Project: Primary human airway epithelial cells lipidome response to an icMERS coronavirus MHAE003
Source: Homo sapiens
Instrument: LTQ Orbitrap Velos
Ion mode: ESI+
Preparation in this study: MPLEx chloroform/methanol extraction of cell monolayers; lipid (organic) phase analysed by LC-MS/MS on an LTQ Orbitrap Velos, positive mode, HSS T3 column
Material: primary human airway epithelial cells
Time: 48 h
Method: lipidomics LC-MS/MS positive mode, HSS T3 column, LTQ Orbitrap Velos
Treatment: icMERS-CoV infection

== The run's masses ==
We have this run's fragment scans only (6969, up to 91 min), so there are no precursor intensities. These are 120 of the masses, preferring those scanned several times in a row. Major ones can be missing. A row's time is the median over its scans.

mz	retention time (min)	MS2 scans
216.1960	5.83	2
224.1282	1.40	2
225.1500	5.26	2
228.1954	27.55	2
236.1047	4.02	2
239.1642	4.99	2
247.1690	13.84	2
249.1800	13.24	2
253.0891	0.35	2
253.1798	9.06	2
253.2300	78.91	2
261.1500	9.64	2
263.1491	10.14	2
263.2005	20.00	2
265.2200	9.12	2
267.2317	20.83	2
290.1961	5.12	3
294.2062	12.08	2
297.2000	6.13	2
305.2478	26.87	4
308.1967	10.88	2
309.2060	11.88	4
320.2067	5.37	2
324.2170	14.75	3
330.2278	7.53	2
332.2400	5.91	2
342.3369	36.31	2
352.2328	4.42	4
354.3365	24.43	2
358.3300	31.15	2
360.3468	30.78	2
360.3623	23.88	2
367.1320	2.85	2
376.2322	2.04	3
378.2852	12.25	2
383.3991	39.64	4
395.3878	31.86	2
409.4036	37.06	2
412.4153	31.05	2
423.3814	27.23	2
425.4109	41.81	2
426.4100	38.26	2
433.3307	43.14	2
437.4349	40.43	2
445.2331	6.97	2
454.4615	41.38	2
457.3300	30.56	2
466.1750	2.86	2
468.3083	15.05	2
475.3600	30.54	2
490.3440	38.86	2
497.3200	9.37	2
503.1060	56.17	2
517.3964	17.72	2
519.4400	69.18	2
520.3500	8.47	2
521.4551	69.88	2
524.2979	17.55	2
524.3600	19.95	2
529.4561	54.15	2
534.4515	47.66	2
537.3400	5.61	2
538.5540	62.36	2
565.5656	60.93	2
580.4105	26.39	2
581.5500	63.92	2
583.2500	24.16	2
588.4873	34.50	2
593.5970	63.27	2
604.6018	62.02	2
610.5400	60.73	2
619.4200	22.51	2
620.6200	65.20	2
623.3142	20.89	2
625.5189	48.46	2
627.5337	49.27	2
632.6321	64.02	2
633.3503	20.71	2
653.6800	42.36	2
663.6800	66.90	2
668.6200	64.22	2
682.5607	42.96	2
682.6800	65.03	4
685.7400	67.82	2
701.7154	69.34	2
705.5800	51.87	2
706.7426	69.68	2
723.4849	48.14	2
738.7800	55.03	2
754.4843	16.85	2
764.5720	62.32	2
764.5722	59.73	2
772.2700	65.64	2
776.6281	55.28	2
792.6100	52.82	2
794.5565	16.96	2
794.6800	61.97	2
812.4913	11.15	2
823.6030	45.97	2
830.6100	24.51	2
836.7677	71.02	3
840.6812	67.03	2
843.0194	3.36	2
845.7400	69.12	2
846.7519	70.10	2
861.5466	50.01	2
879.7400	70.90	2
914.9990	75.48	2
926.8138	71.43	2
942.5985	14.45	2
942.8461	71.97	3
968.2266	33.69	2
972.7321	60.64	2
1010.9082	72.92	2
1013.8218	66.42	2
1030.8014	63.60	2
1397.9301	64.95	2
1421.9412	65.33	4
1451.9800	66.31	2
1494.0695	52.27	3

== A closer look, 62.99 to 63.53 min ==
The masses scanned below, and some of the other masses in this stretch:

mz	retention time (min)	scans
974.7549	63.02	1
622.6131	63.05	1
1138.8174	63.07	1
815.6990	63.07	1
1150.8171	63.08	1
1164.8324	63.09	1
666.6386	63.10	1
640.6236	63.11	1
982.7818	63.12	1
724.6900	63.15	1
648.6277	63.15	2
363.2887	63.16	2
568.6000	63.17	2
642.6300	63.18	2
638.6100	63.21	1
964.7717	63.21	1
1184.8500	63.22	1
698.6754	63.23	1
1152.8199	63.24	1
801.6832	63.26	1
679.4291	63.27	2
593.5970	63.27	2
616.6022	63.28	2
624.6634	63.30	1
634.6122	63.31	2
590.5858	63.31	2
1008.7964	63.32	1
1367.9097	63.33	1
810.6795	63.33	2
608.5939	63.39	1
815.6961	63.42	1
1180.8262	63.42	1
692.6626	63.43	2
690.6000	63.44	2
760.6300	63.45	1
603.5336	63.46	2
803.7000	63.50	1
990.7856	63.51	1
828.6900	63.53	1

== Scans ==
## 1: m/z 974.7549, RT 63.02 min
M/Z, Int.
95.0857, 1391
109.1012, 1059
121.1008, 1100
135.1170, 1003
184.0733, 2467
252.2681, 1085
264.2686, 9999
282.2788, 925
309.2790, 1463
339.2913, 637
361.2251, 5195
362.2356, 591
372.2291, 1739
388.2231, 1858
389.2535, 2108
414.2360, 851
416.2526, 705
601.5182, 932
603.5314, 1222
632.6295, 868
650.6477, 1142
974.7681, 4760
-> Best ion formula, uncertain: C54H104NO13+. This scan alone may not settle the call.
Peaks:
650.6477: C42H84NO3+
603.5314: C39H71O4+
389.2535: C20H37O7+
388.2231: C23H32O5+•
372.2291: C23H32O4+•
361.2251: C21H31NO4+•
309.2790: C20H37O2+
282.2788: C18H36NO+
264.2686: C18H34N+
252.2681: C17H34N+
135.1170: C10H15+
121.1008: C9H13+
109.1012: C8H13+
95.0857: C7H11+

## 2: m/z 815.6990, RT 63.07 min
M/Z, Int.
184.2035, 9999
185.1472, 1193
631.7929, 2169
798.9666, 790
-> Best ion formula, uncertain: C47H96N2O6P+. This scan alone may not settle the call. Some main peaks are unassigned, so the spectrum may be mixed.

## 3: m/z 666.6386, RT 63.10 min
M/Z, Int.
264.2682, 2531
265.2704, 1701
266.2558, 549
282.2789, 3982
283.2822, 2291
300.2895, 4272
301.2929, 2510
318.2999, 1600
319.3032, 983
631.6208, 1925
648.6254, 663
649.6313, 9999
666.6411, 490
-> Ion formula C42H84NO4+; adduct and structure open.

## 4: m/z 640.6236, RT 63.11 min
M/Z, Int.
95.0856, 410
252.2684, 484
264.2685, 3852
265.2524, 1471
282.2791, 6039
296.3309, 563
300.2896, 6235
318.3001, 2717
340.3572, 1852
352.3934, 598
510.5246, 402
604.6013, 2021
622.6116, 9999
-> Tentatively the lipid Cer 40:0;O3 (C40H81NO4, [M+H]+).
Peaks:
622.6116: C40H80NO3+ (loss of H2O)
604.6013: C40H78NO2+ (loss of 2 H2O)
510.5246: C33H68NO2+ (loss of C7H14O2)
352.3934: C24H50N+
340.3572: C22H46NO+
318.3001: C18H40NO3+
300.2896: C18H38NO2+
296.3309: C20H42N+
282.2791: C18H36NO+
265.2524: C18H33O+
264.2685: C18H34N+
252.2684: C17H34N+
95.0856: C7H11+

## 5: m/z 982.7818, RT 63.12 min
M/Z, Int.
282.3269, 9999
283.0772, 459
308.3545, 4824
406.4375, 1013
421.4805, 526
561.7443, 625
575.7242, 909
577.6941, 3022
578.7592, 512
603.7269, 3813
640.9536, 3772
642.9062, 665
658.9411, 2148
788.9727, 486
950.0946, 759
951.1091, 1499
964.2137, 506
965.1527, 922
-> Best ion formula, uncertain: C64H104NO6+. This scan alone may not settle the call.

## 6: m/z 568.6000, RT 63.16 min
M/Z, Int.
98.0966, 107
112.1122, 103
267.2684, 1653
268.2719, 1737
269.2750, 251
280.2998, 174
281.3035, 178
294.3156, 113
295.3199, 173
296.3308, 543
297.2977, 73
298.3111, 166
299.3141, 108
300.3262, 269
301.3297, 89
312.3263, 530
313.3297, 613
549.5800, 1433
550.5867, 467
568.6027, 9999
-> Reads as inorganic or metal-containing ion. This scan alone may not settle the call.

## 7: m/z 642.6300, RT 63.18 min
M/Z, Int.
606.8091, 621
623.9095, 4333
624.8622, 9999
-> Ion formula C40H82NO4+; adduct and structure open. The selected precursor is its M+2 isotope peak.

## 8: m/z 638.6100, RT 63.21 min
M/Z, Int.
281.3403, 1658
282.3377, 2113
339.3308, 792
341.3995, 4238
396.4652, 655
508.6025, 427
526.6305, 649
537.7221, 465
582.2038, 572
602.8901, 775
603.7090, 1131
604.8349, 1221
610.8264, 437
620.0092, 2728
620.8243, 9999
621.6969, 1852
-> Reads as inorganic or metal-containing ion.

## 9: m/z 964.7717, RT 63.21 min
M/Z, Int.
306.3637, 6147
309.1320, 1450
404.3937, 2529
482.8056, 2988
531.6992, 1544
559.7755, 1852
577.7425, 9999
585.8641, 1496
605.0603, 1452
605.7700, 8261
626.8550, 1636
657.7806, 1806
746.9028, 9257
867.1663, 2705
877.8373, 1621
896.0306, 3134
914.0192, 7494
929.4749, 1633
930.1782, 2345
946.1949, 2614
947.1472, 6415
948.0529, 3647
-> Best ion formula, uncertain: C64H102NO5+. Another ion of the same compound would help confirm this. Some main peaks are unassigned, so the spectrum may be mixed.

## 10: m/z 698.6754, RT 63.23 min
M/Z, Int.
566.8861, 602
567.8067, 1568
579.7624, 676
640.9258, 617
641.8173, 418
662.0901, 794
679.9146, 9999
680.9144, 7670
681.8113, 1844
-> Reads as inorganic or metal-containing ion.

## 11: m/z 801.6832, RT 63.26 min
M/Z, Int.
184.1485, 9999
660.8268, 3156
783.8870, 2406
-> Best ion formula, uncertain: C46H94N2O6P+. Some main peaks are unassigned, so the spectrum may be mixed.

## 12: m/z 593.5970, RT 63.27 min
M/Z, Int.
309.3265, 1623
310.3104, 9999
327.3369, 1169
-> Likely CCCCCCCCCCCCCCCCCC(=O)NCCNC(=O)CCCCCCCCCCCCCCCCC or a close isomer (C38H76N2O2, [M+H]+). Likely class: Fatty Acyls.
Peaks:
327.3369: C20H43N2O+
310.3104: C20H40NO+
309.3265: C20H41N2+

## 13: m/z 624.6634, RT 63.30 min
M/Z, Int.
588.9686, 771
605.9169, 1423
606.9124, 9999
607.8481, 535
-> Best ion formula, uncertain: C41H86NO2+. This scan alone may not settle the call.

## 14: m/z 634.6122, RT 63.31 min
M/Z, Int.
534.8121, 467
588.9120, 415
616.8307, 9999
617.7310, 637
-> Ion formula C41H80NO3+; adduct and structure open. This scan alone may not settle the call. Some main peaks are unassigned, so the spectrum may be mixed.

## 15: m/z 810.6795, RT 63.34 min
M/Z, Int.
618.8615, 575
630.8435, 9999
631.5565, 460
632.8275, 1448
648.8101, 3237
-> Ion formula C48H92NO8+; adduct and structure open. This scan alone may not settle the call. Some main peaks are unassigned, so the spectrum may be mixed.

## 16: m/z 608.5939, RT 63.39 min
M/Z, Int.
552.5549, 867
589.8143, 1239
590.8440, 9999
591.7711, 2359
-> Reads as inorganic or metal-containing ion.

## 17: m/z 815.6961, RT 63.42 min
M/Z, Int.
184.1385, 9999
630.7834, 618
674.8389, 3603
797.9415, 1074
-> Best ion formula, uncertain: C47H96N2O6P+. This scan alone may not settle the call.

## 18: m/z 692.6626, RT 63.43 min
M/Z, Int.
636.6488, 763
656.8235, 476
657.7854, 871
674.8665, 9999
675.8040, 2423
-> Reads as inorganic or metal-containing ion.

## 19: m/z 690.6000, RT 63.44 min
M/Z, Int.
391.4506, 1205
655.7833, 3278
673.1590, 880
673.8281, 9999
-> Ion formula C43H80NO5+; adduct and structure open. This scan alone may not settle the call. Some main peaks are unassigned, so the spectrum may be mixed.

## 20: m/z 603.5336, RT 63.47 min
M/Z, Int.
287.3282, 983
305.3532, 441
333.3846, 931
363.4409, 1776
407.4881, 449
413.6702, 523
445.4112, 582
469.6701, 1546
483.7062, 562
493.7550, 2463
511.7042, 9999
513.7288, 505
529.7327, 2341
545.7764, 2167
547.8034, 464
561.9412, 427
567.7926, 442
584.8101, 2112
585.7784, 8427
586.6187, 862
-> Best ion formula, uncertain: C39H71O4+. Some main peaks are unassigned, so the spectrum may be mixed.

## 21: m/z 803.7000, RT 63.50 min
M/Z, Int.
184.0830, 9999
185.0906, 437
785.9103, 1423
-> Best ion formula, uncertain: C46H96N2O6P+. This scan alone may not settle the call.

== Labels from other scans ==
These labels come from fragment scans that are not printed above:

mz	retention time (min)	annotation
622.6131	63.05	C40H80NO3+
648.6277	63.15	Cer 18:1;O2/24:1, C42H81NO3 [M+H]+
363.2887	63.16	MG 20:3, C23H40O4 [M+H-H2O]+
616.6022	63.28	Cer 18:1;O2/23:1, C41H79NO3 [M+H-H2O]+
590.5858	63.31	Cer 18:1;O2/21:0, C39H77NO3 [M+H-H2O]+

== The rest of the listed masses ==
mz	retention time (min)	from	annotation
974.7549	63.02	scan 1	tentatively C54H104NO13+
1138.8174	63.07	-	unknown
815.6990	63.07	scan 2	tentatively C47H96N2O6P+ (the spectrum may be mixed)
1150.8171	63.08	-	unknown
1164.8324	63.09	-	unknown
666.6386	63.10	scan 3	probably C42H84NO4+
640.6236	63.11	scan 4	tentatively Cer 40:0;O3, C40H81NO4 [M+H]+
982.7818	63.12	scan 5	tentatively C64H104NO6+
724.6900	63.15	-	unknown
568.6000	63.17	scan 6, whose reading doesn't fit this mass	unknown
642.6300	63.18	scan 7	perhaps an isotope peak of C40H82NO4+
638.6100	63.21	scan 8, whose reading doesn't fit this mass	unknown
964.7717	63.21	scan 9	tentatively C64H102NO5+ (the spectrum may be mixed)
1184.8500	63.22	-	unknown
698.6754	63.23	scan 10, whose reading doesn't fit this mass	unknown
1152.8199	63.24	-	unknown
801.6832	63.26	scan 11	tentatively C46H94N2O6P+ (the spectrum may be mixed)
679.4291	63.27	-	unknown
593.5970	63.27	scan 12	likely CCCCCCCCCCCCCCCCCC(=O)NCCNC(=O)CCCCCCCCCCCCCCCCC or an isomer, C38H76N2O2 [M+H]+, usually a lab contaminant
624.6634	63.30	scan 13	tentatively C41H86NO2+
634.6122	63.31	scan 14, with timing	probably [M+H]+ of the molecule that gives 616.6022 (Cer 18:1;O2/23:1)
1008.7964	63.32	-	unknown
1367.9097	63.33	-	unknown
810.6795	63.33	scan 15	probably C48H92NO8+ (the spectrum may be mixed)
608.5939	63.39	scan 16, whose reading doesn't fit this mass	unknown
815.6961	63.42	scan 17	tentatively C47H96N2O6P+
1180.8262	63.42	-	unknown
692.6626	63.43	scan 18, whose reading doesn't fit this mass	unknown
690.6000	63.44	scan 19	probably C43H80NO5+ (the spectrum may be mixed)
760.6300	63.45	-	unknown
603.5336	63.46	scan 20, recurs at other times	tentatively C39H71O4+ (the spectrum may be mixed) (perhaps background, or a peak's tail)
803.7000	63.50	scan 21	tentatively C46H96N2O6P+
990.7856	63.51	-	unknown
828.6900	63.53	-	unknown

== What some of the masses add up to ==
- At 63.28 min, 2 masses probably come from one molecule, Cer 18:1;O2/23:1 (C41H79NO3): 616.6022 [M+H-H2O]+ and 634.6122 [M+H]+.